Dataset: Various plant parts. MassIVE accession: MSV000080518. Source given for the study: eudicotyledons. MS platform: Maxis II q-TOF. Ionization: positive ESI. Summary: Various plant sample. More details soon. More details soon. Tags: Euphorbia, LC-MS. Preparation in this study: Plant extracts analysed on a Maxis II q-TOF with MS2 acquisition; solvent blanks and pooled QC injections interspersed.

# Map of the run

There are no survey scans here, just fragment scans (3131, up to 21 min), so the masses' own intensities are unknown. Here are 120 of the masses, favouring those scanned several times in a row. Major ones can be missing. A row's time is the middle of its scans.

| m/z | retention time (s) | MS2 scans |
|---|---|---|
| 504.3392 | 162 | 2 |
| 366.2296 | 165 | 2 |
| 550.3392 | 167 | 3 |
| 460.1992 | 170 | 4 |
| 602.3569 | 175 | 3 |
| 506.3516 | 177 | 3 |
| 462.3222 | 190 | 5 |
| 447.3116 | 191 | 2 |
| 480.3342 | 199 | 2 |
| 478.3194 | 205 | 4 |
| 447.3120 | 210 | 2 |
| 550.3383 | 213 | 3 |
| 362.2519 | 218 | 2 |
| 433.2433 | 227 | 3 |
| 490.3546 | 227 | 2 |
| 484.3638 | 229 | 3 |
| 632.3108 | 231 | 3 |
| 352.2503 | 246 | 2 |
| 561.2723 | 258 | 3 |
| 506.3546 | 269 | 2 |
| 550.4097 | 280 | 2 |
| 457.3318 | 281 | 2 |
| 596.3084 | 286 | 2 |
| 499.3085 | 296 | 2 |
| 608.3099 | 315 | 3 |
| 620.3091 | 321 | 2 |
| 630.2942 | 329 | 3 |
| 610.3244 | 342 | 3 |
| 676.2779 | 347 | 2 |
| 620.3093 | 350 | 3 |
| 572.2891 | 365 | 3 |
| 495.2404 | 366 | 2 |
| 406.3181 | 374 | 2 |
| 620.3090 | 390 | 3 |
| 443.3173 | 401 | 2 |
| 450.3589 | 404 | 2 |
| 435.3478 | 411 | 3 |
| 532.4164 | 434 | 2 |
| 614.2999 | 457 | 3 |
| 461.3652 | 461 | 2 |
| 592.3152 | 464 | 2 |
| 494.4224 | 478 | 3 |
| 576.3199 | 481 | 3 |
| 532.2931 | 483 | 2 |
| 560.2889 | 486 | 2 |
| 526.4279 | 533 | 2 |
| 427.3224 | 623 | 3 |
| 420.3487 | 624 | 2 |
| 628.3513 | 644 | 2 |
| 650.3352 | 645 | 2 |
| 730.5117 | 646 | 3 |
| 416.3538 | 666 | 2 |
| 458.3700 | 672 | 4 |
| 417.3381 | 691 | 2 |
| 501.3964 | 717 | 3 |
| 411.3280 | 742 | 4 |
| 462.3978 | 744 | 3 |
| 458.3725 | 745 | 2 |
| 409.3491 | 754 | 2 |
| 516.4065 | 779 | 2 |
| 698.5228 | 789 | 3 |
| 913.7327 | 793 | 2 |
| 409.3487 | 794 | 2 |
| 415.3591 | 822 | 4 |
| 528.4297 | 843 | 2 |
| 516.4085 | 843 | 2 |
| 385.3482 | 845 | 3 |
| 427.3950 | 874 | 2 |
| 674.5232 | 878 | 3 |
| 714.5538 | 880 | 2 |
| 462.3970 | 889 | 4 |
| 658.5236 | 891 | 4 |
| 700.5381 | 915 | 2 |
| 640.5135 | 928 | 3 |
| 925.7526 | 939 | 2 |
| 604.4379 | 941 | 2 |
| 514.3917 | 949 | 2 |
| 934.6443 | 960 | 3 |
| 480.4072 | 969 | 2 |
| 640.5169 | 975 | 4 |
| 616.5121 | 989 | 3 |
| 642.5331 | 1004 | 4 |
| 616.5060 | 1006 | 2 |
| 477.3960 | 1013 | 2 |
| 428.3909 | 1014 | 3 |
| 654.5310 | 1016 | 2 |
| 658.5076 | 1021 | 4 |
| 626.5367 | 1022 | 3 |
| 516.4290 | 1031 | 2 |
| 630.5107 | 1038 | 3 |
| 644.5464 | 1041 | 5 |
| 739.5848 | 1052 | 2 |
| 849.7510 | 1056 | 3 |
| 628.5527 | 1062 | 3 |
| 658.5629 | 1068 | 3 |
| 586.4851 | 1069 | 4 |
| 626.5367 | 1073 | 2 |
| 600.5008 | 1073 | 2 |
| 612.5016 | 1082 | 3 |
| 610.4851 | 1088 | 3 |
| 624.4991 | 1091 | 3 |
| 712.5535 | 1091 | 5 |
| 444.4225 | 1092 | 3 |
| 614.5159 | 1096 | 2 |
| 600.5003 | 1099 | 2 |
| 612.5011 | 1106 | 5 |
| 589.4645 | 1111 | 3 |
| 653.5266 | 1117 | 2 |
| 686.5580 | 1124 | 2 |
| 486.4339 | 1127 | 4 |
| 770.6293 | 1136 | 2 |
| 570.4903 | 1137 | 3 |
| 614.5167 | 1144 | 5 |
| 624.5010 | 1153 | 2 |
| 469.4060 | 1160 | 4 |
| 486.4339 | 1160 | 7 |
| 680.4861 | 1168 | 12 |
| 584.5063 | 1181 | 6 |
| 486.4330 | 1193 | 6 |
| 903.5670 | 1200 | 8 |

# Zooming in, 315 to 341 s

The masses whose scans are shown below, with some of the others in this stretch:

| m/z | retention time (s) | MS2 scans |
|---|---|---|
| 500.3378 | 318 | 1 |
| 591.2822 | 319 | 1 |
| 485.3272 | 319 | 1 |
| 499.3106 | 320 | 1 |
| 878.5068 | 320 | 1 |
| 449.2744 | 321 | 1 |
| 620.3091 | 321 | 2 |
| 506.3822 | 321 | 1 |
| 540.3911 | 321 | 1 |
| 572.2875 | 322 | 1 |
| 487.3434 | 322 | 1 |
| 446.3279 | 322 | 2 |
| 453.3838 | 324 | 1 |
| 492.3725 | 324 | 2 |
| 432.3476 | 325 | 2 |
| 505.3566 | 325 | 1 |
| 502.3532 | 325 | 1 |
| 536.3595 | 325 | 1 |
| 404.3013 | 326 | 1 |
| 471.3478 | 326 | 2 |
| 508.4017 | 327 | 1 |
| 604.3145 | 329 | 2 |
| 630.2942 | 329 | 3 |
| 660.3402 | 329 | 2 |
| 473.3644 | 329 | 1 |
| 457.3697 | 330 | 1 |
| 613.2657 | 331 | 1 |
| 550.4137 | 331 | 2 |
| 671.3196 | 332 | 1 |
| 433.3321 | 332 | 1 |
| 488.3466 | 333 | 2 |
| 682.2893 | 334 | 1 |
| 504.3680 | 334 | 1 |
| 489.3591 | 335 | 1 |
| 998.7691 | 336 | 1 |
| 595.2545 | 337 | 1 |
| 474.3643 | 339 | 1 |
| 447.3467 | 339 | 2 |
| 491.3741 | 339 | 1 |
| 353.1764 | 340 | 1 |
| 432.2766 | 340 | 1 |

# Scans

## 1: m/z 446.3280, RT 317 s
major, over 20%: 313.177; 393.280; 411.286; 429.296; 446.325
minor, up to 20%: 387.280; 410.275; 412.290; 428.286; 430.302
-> Tentative composition C27H44NO4+. Another ion of the same compound would help confirm this.

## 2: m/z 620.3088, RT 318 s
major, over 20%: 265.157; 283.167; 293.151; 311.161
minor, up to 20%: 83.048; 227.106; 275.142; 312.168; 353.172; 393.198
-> Tentative composition C32H46NO11+. Another ion of the same compound would help confirm this. Some main peaks are unassigned, so the spectrum may be mixed.

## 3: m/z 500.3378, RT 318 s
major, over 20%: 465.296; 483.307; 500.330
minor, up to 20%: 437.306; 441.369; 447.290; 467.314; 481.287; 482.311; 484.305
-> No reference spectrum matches. Formula: undetermined. Mass differences fit NH3 to 483.307.

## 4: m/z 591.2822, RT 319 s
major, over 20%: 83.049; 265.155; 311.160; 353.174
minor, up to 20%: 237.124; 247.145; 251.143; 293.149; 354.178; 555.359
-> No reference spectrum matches. Formula: undetermined.

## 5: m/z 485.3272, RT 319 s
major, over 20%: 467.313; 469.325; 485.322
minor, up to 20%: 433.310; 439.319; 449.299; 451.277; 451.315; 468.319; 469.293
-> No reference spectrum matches. Formula: undetermined. Mass differences fit H2O to 467.313, CH2O2 to 439.319.

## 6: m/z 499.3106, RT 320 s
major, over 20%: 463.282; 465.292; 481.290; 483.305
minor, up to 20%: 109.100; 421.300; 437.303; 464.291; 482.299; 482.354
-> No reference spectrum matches. Formula: undetermined. By mass alone: 109.100 C8H13+.

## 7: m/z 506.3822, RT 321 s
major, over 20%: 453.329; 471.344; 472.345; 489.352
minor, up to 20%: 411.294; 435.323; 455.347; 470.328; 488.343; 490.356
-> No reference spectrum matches. Formula: undetermined. Mass differences fit NH3 to 489.352, H2O + NH3 to 471.344.

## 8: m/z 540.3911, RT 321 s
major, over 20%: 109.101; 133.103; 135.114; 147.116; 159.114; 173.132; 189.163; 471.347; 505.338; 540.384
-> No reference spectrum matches. Formula: undetermined. By mass alone: 173.132 C13H17+, 147.116 C11H15+, 109.101 C8H13+.

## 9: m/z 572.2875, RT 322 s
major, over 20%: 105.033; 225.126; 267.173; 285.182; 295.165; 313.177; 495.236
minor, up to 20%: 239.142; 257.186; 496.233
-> C31H42NO9+; most likely C31H38O9 as [M+NH4]+. No structure assigned. Confidence 0.91.
Assigned peaks:
m/z 496.233 C28H34NO7+ (loss of C3H8O2)
m/z 495.236 C29H35O7+ (loss of C2H7NO2)
m/z 267.173 C19H23O+
m/z 239.142 C17H19O+
m/z 225.126 C16H17O+
m/z 105.033 C7H5O+

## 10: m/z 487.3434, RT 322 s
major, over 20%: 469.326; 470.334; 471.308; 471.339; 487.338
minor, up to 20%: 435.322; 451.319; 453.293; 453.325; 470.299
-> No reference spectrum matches. Formula: undetermined. Mass differences fit 2 H2O to 451.319.

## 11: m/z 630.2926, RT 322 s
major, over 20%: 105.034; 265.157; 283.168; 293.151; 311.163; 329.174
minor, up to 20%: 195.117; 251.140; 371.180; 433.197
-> C33H44NO11+; most likely C33H40O11 as [M+NH4]+. No structure assigned. Confidence 0.80.
Ranked candidates for C33H40O11 [M+NH4]+:
C=C1C(OC(C)=O)C(O)C(=O)C(C)(C)C=CC(C)C(=O)C2(OC(C)=O)CC(C)C(OC(=O)c3ccccc3)C2C1OC(C)=O, p=0.08
C=C1C(O)C(OC(=O)c2ccccc2)C2OC2(C)CCC2C(C(OC(C)=O)C(C=C(C)C)OC(C)=O)=COC(OC(C)=O)C12, p=0.06
something else, p=0.86
Assigned peaks:
m/z 433.197 C19H31NO10+•
m/z 329.174 C20H25O4+
m/z 311.163 C20H23O3+
m/z 283.168 C19H23O2+
m/z 265.157 C19H21O+
m/z 195.117 C15H15+
m/z 105.034 C7H5O+

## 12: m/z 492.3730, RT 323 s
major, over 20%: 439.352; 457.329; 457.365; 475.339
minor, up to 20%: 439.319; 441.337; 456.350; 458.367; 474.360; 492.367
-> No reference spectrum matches. Formula: undetermined. Mass differences fit H2O to 474.360, 2 H2O to 456.350.

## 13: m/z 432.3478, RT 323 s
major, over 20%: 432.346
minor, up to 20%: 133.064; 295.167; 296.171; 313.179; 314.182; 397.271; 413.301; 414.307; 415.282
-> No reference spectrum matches. Formula: undetermined.

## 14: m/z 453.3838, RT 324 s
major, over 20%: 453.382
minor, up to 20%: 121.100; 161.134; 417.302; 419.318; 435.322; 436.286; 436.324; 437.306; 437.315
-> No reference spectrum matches. Formula: undetermined.

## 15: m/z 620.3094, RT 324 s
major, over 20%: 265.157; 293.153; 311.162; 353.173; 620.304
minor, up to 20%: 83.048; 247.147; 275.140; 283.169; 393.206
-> C32H46NO11+; most likely C32H42O11 as [M+NH4]+. No structure assigned. Confidence 0.94.
Assigned peaks:
m/z 620.304 C32H46NO11+ precursor
m/z 393.206 C25H29O4+
m/z 353.173 C22H25O4+
m/z 293.153 C20H21O2+
m/z 283.169 C19H23O2+
m/z 265.157 C19H21O+
m/z 247.147 C19H19+
m/z 83.048 C5H7O+

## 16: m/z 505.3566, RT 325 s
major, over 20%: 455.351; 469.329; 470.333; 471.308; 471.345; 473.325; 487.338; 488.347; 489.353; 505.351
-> Tentative composition C30H49O6+.

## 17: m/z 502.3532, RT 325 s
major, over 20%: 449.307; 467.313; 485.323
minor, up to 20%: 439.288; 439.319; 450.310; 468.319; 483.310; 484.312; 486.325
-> C30H48NO5+; most likely C30H44O5 as [M+NH4]+. No structure assigned. Confidence 0.83.
Assigned peaks:
m/z 485.323 C30H45O5+ (loss of NH3)
m/z 467.313 C30H43O4+ (loss of H2O + NH3)
m/z 449.307 C30H41O3+ (loss of 2 H2O + NH3)
m/z 439.319 C29H43O3+ (loss of CH5NO2)

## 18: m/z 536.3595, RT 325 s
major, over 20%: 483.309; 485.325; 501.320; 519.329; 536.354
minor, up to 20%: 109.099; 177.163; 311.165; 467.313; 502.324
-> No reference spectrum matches. Formula: undetermined. Mass differences fit NH3 to 519.329, H2O + NH3 to 501.320.

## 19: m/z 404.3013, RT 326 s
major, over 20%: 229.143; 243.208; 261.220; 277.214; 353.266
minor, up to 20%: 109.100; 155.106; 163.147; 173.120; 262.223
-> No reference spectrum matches. Formula: undetermined.

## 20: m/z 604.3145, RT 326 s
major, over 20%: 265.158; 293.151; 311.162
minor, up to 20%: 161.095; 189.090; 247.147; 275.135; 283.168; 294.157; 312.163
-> C32H46NO10+; most likely C32H42O10 as [M+NH4]+. No structure assigned. Confidence 0.97.
Assigned peaks:
m/z 311.162 C20H23O3+
m/z 283.168 C19H23O2+
m/z 265.158 C19H21O+
m/z 247.147 C19H19+
m/z 189.090 C12H13O2+
m/z 161.095 C11H13O+

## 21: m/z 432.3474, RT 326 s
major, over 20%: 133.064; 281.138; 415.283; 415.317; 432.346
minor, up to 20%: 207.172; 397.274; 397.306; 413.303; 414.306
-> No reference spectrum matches. Formula: undetermined.

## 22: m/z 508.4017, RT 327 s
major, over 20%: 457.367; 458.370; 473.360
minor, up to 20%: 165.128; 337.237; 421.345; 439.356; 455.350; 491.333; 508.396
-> C30H54NO5+; most likely C30H50O5 as [M+NH4]+. No structure assigned.

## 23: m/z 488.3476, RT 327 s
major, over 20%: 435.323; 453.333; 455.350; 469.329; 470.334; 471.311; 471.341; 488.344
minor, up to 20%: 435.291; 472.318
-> Tentative composition C30H47O5+. What was isolated is the M+1 isotope of that ion.

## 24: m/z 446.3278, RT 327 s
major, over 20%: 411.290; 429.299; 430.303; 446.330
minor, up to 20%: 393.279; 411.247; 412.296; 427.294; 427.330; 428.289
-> C27H44NO4+; most likely C27H40O4 as [M+NH4]+. No structure assigned. Confidence 0.92.
Assigned peaks:
m/z 446.330 C27H44NO4+ precursor
m/z 429.299 C27H41O4+ (loss of NH3)
m/z 411.290 C27H39O3+ (loss of H2O + NH3)
m/z 393.279 C27H37O2+ (loss of 2 H2O + NH3)

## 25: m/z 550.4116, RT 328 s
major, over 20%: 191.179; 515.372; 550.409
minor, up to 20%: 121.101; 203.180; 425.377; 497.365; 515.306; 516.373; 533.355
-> Tentative composition C32H56NO6+. Confidence 0.57.
Assigned peaks:
m/z 550.409 C32H56NO6+ precursor
m/z 515.372 C32H51O5+ (loss of H2O + NH3)
m/z 497.365 C32H49O4+ (loss of 2 H2O + NH3)
m/z 425.377 C30H49O+ (loss of C2H7NO5)

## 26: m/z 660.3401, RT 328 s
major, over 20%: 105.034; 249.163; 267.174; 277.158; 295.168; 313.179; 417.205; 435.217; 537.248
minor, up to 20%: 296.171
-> C35H50NO11+; most likely C35H46O11 as [M+NH4]+. No structure assigned. Confidence 0.98.
Assigned peaks:
m/z 435.217 C27H31O5+
m/z 313.179 C20H25O3+
m/z 295.168 C20H23O2+
m/z 277.158 C20H21O+
m/z 267.174 C19H23O+
m/z 249.163 C19H21+
m/z 105.034 C7H5O+

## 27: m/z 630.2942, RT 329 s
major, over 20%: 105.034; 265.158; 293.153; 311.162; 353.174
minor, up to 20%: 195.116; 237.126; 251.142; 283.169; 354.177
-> C33H44NO11+; most likely C33H40O11 as [M+NH4]+. No structure assigned. Confidence 1.00.
Assigned peaks:
m/z 353.174 C22H25O4+
m/z 311.162 C20H23O3+
m/z 293.153 C20H21O2+
m/z 283.169 C19H23O2+
m/z 265.158 C19H21O+
m/z 251.142 C18H19O+
m/z 237.126 C17H17O+
m/z 195.116 C15H15+
m/z 105.034 C7H5O+

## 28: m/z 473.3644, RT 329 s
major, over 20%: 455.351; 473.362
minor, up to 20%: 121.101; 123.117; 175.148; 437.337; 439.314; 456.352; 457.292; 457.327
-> C30H49O4+; most likely C30H48O4 as [M+H]+. No structure assigned. Confidence 0.84.
Assigned peaks:
m/z 473.362 C30H49O4+ precursor
m/z 455.351 C30H47O3+ (loss of H2O)

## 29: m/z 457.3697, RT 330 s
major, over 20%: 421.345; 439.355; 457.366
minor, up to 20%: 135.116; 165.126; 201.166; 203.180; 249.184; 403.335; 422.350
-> C30H49O3+; most likely C30H48O3 as [M+H]+. No structure assigned. Confidence 0.87.
Assigned peaks:
m/z 457.366 C30H49O3+ precursor
m/z 439.355 C30H47O2+ (loss of H2O)
m/z 421.345 C30H45O+ (loss of 2 H2O)
m/z 403.335 C30H43+ (loss of 3 H2O)
m/z 249.184 C16H25O2+
m/z 165.126 C11H17O+

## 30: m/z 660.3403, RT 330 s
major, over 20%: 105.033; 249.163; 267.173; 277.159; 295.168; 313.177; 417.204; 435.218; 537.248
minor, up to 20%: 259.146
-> C35H50NO11+; most likely C35H46O11 as [M+NH4]+. No structure assigned. Confidence 0.98.
Assigned peaks:
m/z 435.218 C27H31O5+
m/z 295.168 C20H23O2+
m/z 277.159 C20H21O+
m/z 267.173 C19H23O+
m/z 249.163 C19H21+
m/z 105.033 C7H5O+

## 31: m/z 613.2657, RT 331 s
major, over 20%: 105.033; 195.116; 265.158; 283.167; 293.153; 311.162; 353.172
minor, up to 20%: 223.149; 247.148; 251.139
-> Elutes with scan 11, and together they fit one molecule, C33H40O11, as [M+NH4]+ there and [M+H]+ here. That would make the ion C33H41O11+.
Assigned peaks:
m/z 311.162 C20H23O3+
m/z 293.153 C20H21O2+
m/z 265.158 C19H21O+
m/z 247.148 C19H19+
m/z 223.149 C17H19+
m/z 195.116 C15H15+
m/z 105.033 C7H5O+

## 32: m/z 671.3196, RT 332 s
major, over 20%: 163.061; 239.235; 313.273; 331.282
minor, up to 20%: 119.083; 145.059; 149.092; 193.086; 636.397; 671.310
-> Ion formula C35H47N2O11+; adduct and structure open. Another ion of the same compound would help confirm this.

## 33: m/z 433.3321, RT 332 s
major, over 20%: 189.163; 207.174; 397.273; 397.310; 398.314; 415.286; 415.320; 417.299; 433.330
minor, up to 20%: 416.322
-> Ion formula C27H45O4+; adduct and structure open. Confidence 0.96.
Assigned peaks:
m/z 433.330 C27H45O4+ precursor
m/z 417.299 C26H41O4+ (loss of CH4)
m/z 415.320 C27H43O3+ (loss of H2O)
m/z 397.310 C27H41O2+ (loss of 2 H2O)
m/z 207.174 C14H23O+

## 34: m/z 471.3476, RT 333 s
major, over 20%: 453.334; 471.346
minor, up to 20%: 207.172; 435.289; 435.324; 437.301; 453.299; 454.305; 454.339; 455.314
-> Ion formula C30H47O4+; adduct and structure open. Confidence 0.95.
Assigned peaks:
m/z 471.346 C30H47O4+ precursor
m/z 455.314 C29H43O4+ (loss of CH4)
m/z 453.334 C30H45O3+ (loss of H2O)
m/z 435.324 C30H43O2+ (loss of 2 H2O)

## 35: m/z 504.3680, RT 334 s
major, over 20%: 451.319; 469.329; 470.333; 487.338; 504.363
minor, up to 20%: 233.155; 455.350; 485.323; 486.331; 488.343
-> C30H50NO5+; most likely C30H46O5 as [M+NH4]+. No structure assigned. Confidence 0.95.
Assigned peaks:
m/z 504.363 C30H50NO5+ precursor
m/z 486.331 C30H46O5+•
m/z 469.329 C30H45O4+ (loss of H2O + NH3)
m/z 451.319 C30H43O3+ (loss of 2 H2O + NH3)

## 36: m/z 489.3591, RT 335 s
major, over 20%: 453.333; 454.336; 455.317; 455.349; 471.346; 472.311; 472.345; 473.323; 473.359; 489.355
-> Tentative composition C30H49O5+. A better scan would help confirm this.

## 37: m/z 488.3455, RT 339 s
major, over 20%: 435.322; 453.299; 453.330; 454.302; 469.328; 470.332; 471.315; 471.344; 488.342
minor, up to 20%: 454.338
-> Ion formula C30H47O5+; adduct and structure open. What was isolated is the M+1 isotope of that ion.

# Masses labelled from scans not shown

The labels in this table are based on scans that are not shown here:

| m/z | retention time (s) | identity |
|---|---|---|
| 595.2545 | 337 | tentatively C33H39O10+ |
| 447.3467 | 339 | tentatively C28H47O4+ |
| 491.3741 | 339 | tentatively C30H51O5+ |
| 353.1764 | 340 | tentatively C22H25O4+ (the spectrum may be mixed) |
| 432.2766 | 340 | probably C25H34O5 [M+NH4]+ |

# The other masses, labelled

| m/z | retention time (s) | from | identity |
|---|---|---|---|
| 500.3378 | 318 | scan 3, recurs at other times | unassigned (perhaps background, or a peak's tail) |
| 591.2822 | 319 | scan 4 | unassigned |
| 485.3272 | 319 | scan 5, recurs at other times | unassigned (perhaps background, or a peak's tail) |
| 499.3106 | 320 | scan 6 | unassigned |
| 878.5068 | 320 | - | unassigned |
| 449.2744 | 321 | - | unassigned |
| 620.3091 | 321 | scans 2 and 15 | probably C32H42O11 [M+NH4]+ |
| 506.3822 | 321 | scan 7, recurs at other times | unassigned (perhaps background, or a peak's tail) |
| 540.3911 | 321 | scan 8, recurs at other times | unassigned (perhaps background, or a peak's tail) |
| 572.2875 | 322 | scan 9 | probably C31H38O9 [M+NH4]+ |
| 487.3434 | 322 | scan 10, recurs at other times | unassigned (perhaps background, or a peak's tail) |
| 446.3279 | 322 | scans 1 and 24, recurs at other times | probably C27H40O4 [M+NH4]+ (perhaps background, or a peak's tail) |
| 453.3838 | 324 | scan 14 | unassigned |
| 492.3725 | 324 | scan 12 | unassigned |
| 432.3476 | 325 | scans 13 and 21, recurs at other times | unassigned (perhaps background, or a peak's tail) |
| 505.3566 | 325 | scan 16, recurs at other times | tentatively C30H49O6+ (perhaps background, or a peak's tail) |
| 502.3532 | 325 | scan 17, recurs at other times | probably C30H44O5 [M+NH4]+ (perhaps background, or a peak's tail) |
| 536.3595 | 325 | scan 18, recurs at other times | unassigned (perhaps background, or a peak's tail) |
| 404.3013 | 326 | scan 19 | unassigned |
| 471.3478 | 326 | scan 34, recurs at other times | C30H47O4+ (perhaps background, or a peak's tail) |
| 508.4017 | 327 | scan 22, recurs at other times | probably C30H50O5 [M+NH4]+ (perhaps background, or a peak's tail) |
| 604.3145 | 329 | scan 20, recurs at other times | probably C32H42O10 [M+NH4]+ (perhaps background, or a peak's tail) |
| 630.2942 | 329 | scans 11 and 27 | probably C33H40O11 [M+NH4]+ |
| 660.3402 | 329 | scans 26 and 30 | probably C35H46O11 [M+NH4]+ |
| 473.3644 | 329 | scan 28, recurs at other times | probably C30H48O4 [M+H]+ (perhaps background, or a peak's tail) |
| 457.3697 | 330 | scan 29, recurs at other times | probably C30H48O3 [M+H]+ (perhaps background, or a peak's tail) |
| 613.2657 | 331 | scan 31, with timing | probably [M+H]+ of the molecule that gives 630.2942 (C33H40O11) |
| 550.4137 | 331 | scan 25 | tentatively C32H56NO6+ |
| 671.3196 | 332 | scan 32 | probably C35H47N2O11+ |
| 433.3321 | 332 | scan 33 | C27H45O4+ |
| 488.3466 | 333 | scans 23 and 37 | perhaps an isotope peak of C30H47O5+ |
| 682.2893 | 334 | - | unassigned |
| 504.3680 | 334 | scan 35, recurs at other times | probably C30H46O5 [M+NH4]+ (perhaps background, or a peak's tail) |
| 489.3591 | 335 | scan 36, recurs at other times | tentatively C30H49O5+ (perhaps background, or a peak's tail) |
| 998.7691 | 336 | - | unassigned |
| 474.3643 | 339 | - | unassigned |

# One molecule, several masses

- At 329 s, 2 masses probably come from one molecule, C33H40O11: 630.2942 [M+NH4]+ and 613.2657 [M+H]+.